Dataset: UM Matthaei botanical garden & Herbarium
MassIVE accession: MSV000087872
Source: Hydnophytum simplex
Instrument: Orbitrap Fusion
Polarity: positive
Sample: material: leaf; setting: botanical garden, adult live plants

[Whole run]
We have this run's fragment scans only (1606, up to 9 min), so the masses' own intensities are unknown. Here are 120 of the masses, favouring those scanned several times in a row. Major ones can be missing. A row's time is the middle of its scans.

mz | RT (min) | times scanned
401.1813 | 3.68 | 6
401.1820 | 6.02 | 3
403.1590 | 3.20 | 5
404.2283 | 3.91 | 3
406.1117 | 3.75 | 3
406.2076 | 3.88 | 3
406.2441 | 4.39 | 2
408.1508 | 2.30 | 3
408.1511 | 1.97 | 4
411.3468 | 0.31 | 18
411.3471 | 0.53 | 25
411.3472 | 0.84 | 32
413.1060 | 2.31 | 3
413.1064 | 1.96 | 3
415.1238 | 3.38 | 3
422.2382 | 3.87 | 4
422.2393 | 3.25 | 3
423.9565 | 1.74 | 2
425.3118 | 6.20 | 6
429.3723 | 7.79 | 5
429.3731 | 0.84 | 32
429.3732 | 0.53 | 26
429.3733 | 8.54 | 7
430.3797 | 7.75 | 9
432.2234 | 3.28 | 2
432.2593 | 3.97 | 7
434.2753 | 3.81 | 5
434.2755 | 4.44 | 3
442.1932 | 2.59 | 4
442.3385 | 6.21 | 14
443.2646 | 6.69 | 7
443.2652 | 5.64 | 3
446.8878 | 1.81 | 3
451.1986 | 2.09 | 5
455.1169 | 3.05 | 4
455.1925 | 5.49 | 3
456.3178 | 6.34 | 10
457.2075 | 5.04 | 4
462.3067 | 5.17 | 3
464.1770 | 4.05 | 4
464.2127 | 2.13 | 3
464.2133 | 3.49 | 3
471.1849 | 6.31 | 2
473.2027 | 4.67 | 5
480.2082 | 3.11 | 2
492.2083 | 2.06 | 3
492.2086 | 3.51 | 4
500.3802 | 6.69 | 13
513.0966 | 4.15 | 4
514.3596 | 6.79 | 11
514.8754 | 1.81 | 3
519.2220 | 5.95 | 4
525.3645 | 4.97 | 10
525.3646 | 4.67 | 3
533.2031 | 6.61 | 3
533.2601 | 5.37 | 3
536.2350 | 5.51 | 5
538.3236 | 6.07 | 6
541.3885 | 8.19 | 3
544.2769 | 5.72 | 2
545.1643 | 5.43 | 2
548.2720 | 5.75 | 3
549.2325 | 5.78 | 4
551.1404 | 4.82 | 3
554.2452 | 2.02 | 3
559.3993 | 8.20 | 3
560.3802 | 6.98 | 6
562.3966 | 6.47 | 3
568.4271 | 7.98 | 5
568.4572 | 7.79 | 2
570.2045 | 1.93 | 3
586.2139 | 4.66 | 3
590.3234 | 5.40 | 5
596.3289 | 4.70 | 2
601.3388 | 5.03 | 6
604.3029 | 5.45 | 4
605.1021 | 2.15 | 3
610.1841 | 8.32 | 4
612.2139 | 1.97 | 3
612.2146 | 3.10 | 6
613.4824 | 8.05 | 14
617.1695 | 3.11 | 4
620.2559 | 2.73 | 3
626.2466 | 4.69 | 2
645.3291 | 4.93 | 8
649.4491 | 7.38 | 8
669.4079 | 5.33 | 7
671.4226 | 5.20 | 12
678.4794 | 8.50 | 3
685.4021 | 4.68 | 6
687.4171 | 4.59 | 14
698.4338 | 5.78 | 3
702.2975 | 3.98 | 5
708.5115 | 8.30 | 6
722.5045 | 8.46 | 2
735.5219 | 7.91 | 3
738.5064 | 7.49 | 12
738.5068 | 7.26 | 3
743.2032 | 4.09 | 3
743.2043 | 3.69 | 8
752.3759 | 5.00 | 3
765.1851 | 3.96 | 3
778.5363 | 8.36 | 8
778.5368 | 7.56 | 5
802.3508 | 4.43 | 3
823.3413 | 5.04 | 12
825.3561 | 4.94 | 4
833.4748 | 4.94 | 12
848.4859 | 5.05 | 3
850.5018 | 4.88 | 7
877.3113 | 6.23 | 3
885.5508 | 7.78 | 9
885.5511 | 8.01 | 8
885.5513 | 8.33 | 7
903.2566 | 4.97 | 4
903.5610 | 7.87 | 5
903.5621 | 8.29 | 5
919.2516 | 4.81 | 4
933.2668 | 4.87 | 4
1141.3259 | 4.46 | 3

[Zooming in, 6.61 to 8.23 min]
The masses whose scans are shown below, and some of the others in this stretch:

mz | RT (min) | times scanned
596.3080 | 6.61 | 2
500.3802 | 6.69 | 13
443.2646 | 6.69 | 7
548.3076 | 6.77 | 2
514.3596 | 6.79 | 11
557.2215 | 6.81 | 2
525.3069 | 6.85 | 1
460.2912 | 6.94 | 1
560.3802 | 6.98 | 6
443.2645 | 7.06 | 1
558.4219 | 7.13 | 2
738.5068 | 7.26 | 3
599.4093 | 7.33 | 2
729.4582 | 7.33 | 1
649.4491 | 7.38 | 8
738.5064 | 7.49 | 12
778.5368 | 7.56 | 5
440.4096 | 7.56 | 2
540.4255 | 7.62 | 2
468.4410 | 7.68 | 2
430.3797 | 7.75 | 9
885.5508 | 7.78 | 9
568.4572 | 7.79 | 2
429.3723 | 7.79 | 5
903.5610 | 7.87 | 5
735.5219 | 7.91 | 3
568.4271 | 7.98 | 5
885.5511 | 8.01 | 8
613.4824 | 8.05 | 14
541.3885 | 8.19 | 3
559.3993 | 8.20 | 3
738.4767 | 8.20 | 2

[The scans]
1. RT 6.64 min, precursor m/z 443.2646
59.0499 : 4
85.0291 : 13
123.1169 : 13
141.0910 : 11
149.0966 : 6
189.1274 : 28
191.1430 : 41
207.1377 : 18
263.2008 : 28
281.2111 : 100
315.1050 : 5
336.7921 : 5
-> C23H39O8+; most likely C23H38O8 as [M+H]+. No structure assigned.
Fragment ions:
- 85.0291: C4H5O2+
- 123.1169: C9H15+
- 141.0910: C8H13O2+
- 149.0966: C10H13O+
- 189.1274: C13H17O+
- 191.1430: C13H19O+
- 207.1377: C13H19O2+
- 263.2008: C17H27O2+
- 281.2111: C17H29O3+

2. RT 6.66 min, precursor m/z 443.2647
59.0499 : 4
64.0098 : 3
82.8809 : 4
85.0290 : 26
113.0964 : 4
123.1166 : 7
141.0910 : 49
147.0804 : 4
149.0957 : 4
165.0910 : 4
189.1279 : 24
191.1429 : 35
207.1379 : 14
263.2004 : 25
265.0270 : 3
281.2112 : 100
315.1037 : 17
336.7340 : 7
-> C23H39O8+; most likely C23H38O8 as [M+H]+. No structure assigned.
Fragment ions:
- 85.0290: C4H5O2+
- 123.1166: C9H15+
- 141.0910: C8H13O2+
- 147.0804: C10H11O+
- 165.0910: C10H13O2+
- 189.1279: C13H17O+
- 191.1429: C13H19O+
- 207.1379: C13H19O2+
- 263.2004: C17H27O2+
- 281.2112: C17H29O3+

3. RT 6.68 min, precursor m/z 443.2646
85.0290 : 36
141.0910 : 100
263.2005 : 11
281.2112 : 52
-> Composition C23H39O8+; not identified further. A better scan would help confirm this.
Fragment ions:
- 85.0290: C4H5O2+
- 141.0910: C8H13O2+
- 263.2005: C17H27O2+
- 281.2112: C17H29O3+

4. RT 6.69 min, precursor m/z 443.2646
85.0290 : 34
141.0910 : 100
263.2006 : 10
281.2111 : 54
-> Composition C23H39O8+; not identified further. A better scan would help confirm this.
Fragment ions:
- 85.0290: C4H5O2+
- 141.0910: C8H13O2+
- 263.2006: C17H27O2+
- 281.2111: C17H29O3+

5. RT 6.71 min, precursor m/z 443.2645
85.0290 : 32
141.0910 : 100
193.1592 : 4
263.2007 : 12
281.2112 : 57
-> Composition C23H39O8+; not identified further. A better scan would help confirm this.
Fragment ions:
- 85.0290: C4H5O2+
- 141.0910: C8H13O2+
- 193.1592: C13H21O+
- 263.2007: C17H27O2+
- 281.2112: C17H29O3+

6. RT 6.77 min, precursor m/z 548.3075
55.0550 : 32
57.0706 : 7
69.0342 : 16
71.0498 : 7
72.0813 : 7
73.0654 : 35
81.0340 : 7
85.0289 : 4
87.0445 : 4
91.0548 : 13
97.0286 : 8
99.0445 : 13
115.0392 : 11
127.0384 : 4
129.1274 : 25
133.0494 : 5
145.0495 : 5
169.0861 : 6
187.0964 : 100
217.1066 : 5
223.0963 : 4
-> Ion formula probably C26H46NO11+.
Fragment ions:
- 55.0550: C4H7+
- 57.0706: C4H9+
- 69.0342: C4H5O+
- 71.0498: C4H7O+
- 73.0654: C4H9O+
- 81.0340: C5H5O+
- 91.0548: C7H7+
- 97.0286: C5H5O2+
- 99.0445: C5H7O2+
- 115.0392: C5H7O3+
- 129.1274: C8H17O+
- 133.0494: C5H9O4+
- 145.0495: C6H9O4+
- 169.0861: C9H13O3+
- 187.0964: C9H15O4+
- 217.1066: C10H17O5+
- 223.0963: C12H15O4+

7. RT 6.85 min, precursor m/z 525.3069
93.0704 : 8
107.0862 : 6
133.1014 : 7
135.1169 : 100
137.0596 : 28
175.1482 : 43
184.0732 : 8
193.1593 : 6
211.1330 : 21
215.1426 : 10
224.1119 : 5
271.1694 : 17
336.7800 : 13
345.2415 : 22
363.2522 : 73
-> Losses from the precursor: C6H10O5 to 363.2522, C6H12O6 to 345.2415. Formula candidates: C28H45O9+ 0.84. Under C28H45O9+: fragment formulas: 363.2522 C22H35O4+, 345.2415 C22H33O3+, 271.1694 C18H23O2+, 215.1426 C15H19O+, 211.1330 C12H19O3+, 193.1593 C13H21O+, 175.1482 C13H19+, 137.0596 C8H9O2+, 135.1169 C10H15+, 133.1014 C10H13+, 107.0862 C8H11+, 93.0704 C7H9+. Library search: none.

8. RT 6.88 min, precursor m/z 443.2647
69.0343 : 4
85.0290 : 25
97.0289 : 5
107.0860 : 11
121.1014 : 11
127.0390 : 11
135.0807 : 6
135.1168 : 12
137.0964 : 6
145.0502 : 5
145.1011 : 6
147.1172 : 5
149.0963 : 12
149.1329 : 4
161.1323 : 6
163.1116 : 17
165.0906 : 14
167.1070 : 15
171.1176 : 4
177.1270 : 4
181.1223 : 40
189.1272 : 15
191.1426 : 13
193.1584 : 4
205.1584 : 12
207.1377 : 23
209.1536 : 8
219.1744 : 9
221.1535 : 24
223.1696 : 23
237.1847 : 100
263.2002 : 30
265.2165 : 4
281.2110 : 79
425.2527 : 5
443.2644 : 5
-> Composition C23H39O8+; not identified further.
Fragment ions:
- 69.0343: C4H5O+
- 85.0290: C4H5O2+
- 97.0289: C5H5O2+
- 107.0860: C8H11+
- 121.1014: C9H13+
- 127.0390: C6H7O3+
- 135.0807: C9H11O+
- 135.1168: C10H15+
- 137.0964: C9H13O+
- 145.0502: C6H9O4+
- 145.1011: C11H13+
- 147.1172: C11H15+
- 149.0963: C10H13O+
- 149.1329: C11H17+
- 161.1323: C12H17+
- 163.1116: C11H15O+
- 165.0906: C10H13O2+
- 167.1070: C10H15O2+
- 171.1176: C13H15+
- 181.1223: C11H17O2+
- 189.1272: C13H17O+
- 191.1426: C13H19O+
- 205.1584: C14H21O+
- 207.1377: C13H19O2+
- 209.1536: C13H21O2+
- 219.1744: C15H23O+
- 221.1535: C14H21O2+
- 223.1696: C14H23O2+
- 237.1847: C15H25O2+
- 263.2002: C17H27O2+
- 265.2165: C17H29O2+
- 281.2110: C17H29O3+
- 425.2527: C23H37O7+ (H2O lost)
- 443.2644: C23H39O8+ precursor

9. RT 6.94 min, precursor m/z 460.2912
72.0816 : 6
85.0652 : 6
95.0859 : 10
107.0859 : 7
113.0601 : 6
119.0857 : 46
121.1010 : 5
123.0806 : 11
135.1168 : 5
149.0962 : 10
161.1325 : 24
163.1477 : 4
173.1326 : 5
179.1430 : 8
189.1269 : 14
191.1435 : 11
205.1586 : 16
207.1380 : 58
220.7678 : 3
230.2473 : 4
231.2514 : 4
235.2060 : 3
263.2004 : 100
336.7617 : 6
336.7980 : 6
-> Ion formula probably C23H42NO8+.
Fragment ions:
- 85.0652: C5H9O+
- 95.0859: C7H11+
- 107.0859: C8H11+
- 113.0601: C6H9O2+
- 119.0857: C9H11+
- 121.1010: C9H13+
- 123.0806: C8H11O+
- 135.1168: C10H15+
- 149.0962: C10H13O+
- 161.1325: C12H17+
- 173.1326: C13H17+
- 179.1430: C12H19O+
- 189.1269: C13H17O+
- 191.1435: C13H19O+
- 205.1586: C14H21O+
- 207.1380: C13H19O2+
- 230.2473: C14H32NO+
- 263.2004: C17H27O2+

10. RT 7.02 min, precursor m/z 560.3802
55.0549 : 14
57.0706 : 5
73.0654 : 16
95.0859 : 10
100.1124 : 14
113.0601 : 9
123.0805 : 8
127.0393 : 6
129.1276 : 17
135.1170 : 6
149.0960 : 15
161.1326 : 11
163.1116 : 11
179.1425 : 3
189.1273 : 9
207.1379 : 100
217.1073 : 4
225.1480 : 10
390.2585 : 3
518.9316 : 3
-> Formula candidates: C29H54NO9+ 0.74. Under C29H54NO9+: assigned ions: 225.1480 C13H21O3+, 207.1379 C13H19O2+, 189.1273 C13H17O+, 163.1116 C11H15O+, 161.1326 C12H17+, 149.0960 C10H13O+, 135.1170 C10H15+, 129.1276 C8H17O+, 127.0393 C6H7O3+, 123.0805 C8H11O+, 113.0601 C6H9O2+, 95.0859 C7H11+, 73.0654 C4H9O+, 57.0706 C4H9+, 55.0549 C4H7+. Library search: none.

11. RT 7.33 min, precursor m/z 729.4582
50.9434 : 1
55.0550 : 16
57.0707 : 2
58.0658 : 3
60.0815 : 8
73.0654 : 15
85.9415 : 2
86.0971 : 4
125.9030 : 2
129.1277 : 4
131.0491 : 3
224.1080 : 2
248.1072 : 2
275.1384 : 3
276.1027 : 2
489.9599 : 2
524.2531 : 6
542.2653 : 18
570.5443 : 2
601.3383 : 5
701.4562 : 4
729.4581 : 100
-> Small ions: 129.1277 C8H17O+, 86.0971 C5H12N+, 73.0654 C4H9O+, 60.0815 C3H10N+, 58.0658 C3H8N+, 57.0707 C4H9+, 55.0550 C4H7+. Commonly read as 86.0971 (leucine or isoleucine immonium), though other structures fit. Formula: undetermined. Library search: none.

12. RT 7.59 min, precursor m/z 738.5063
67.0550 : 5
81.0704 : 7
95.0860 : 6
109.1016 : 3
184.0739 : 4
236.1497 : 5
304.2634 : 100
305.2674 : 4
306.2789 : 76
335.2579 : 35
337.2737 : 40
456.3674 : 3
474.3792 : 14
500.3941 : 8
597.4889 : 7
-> C41H73NO8P+; most likely C41H72NO8P as [M+H]+. No structure assigned. Class: Glycerophospholipids.
Fragment ions:
- 67.0550: C5H7+
- 81.0704: C6H9+
- 95.0860: C7H11+
- 236.1497: C10H22NO5+
- 304.2634: C20H34NO+
- 306.2789: C20H36NO+
- 335.2579: C21H35O3+
- 337.2737: C21H37O3+
- 597.4889: C39H65O4+

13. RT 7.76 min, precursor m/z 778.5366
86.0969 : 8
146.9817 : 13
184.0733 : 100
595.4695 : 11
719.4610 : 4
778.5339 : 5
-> Composition C42H78NNaO8P+; not identified further. Class: Glycerophospholipids.
Fragment ions:
- 86.0969: C5H12N+
- 146.9817: C2H5NaO4P+
- 778.5339: C42H78NNaO8P+ precursor

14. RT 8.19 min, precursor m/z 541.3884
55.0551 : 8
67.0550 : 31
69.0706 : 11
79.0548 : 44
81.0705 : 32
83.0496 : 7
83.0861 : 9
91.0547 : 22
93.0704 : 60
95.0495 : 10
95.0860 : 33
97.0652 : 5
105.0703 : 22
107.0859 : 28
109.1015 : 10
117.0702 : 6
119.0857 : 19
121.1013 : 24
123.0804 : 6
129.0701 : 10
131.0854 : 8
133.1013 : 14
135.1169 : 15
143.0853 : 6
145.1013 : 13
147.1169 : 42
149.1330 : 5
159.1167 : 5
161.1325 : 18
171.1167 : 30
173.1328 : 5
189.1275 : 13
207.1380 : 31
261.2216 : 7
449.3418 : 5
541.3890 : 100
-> Ion formula probably C34H53O5+.
Fragment ions:
- 55.0551: C4H7+
- 67.0550: C5H7+
- 69.0706: C5H9+
- 79.0548: C6H7+
- 81.0705: C6H9+
- 83.0496: C5H7O+
- 83.0861: C6H11+
- 91.0547: C7H7+
- 93.0704: C7H9+
- 95.0495: C6H7O+
- 95.0860: C7H11+
- 97.0652: C6H9O+
- 105.0703: C8H9+
- 107.0859: C8H11+
- 109.1015: C8H13+
- 117.0702: C9H9+
- 119.0857: C9H11+
- 121.1013: C9H13+
- 123.0804: C8H11O+
- 129.0701: C10H9+
- 131.0854: C10H11+
- 133.1013: C10H13+
- 135.1169: C10H15+
- 143.0853: C11H11+
- 145.1013: C11H13+
- 147.1169: C11H15+
- 149.1330: C11H17+
- 159.1167: C12H15+
- 161.1325: C12H17+
- 171.1167: C13H15+
- 173.1328: C13H17+
- 189.1275: C13H17O+
- 207.1380: C13H19O2+
- 261.2216: C18H29O+
- 449.3418: C31H45O2+ (C3H8O3 lost)
- 541.3890: C34H53O5+ precursor

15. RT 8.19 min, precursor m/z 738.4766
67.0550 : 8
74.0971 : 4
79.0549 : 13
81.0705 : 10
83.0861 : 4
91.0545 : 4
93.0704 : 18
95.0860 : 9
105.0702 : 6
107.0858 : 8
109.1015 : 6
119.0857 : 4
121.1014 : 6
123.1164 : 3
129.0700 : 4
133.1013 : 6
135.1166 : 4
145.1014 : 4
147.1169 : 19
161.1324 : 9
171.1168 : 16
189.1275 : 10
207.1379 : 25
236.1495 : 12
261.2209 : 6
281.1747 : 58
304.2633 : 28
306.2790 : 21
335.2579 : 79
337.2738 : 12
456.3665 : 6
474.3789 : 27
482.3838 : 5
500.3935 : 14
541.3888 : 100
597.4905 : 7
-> Ion formula probably C40H68NO11+. Another ion of the same compound would help confirm this.
Fragment ions:
- 67.0550: C5H7+
- 79.0549: C6H7+
- 81.0705: C6H9+
- 83.0861: C6H11+
- 93.0704: C7H9+
- 95.0860: C7H11+
- 105.0702: C8H9+
- 107.0858: C8H11+
- 109.1015: C8H13+
- 119.0857: C9H11+
- 121.1014: C9H13+
- 129.0700: C10H9+
- 133.1013: C10H13+
- 135.1166: C10H15+
- 145.1014: C11H13+
- 147.1169: C11H15+
- 161.1324: C12H17+
- 171.1168: C13H15+
- 189.1275: C13H17O+
- 207.1379: C13H19O2+
- 236.1495: C10H22NO5+
- 261.2209: C18H29O+
- 281.1747: C16H25O4+
- 304.2633: C20H34NO+
- 306.2790: C20H36NO+
- 335.2579: C21H35O3+
- 337.2738: C21H37O3+
- 456.3665: C26H50NO5+
- 474.3789: C26H52NO6+
- 482.3838: C28H52NO5+
- 500.3935: C28H54NO6+
- 541.3888: C34H53O5+
- 597.4905: C39H65O4+

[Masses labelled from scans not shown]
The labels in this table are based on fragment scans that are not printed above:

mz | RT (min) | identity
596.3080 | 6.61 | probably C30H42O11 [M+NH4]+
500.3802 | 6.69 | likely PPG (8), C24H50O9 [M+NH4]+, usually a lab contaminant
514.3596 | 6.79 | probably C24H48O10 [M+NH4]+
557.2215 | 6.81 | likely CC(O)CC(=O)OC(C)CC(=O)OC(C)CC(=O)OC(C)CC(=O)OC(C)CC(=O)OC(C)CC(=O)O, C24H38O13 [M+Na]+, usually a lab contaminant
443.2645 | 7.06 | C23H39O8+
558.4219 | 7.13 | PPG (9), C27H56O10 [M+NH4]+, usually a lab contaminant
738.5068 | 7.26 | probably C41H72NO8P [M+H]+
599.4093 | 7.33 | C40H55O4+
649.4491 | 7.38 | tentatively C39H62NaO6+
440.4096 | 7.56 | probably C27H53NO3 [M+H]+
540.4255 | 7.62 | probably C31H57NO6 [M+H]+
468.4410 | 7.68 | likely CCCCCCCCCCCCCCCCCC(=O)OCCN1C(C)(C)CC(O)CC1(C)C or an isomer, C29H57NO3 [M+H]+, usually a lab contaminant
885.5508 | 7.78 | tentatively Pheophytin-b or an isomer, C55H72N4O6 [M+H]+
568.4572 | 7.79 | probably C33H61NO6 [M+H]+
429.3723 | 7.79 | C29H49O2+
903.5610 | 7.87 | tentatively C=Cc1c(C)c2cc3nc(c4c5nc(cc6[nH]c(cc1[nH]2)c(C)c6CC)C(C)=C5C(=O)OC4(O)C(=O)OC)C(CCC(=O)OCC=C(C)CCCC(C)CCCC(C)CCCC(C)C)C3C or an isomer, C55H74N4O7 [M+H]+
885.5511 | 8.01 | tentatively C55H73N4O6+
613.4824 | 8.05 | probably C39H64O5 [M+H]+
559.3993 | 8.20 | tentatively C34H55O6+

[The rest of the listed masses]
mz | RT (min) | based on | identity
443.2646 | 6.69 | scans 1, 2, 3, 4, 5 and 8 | probably C23H38O8 [M+H]+
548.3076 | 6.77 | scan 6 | tentatively C26H46NO11+
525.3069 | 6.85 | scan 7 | not assigned
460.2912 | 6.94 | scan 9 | tentatively C23H42NO8+
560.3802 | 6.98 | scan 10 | not assigned
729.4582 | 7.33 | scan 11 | not assigned
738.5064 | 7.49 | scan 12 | probably C41H72NO8P [M+H]+
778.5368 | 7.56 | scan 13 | C42H78NNaO8P+
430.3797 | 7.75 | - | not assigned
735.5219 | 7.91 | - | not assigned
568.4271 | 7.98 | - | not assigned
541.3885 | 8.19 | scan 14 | tentatively C34H53O5+
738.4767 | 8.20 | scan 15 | tentatively C40H68NO11+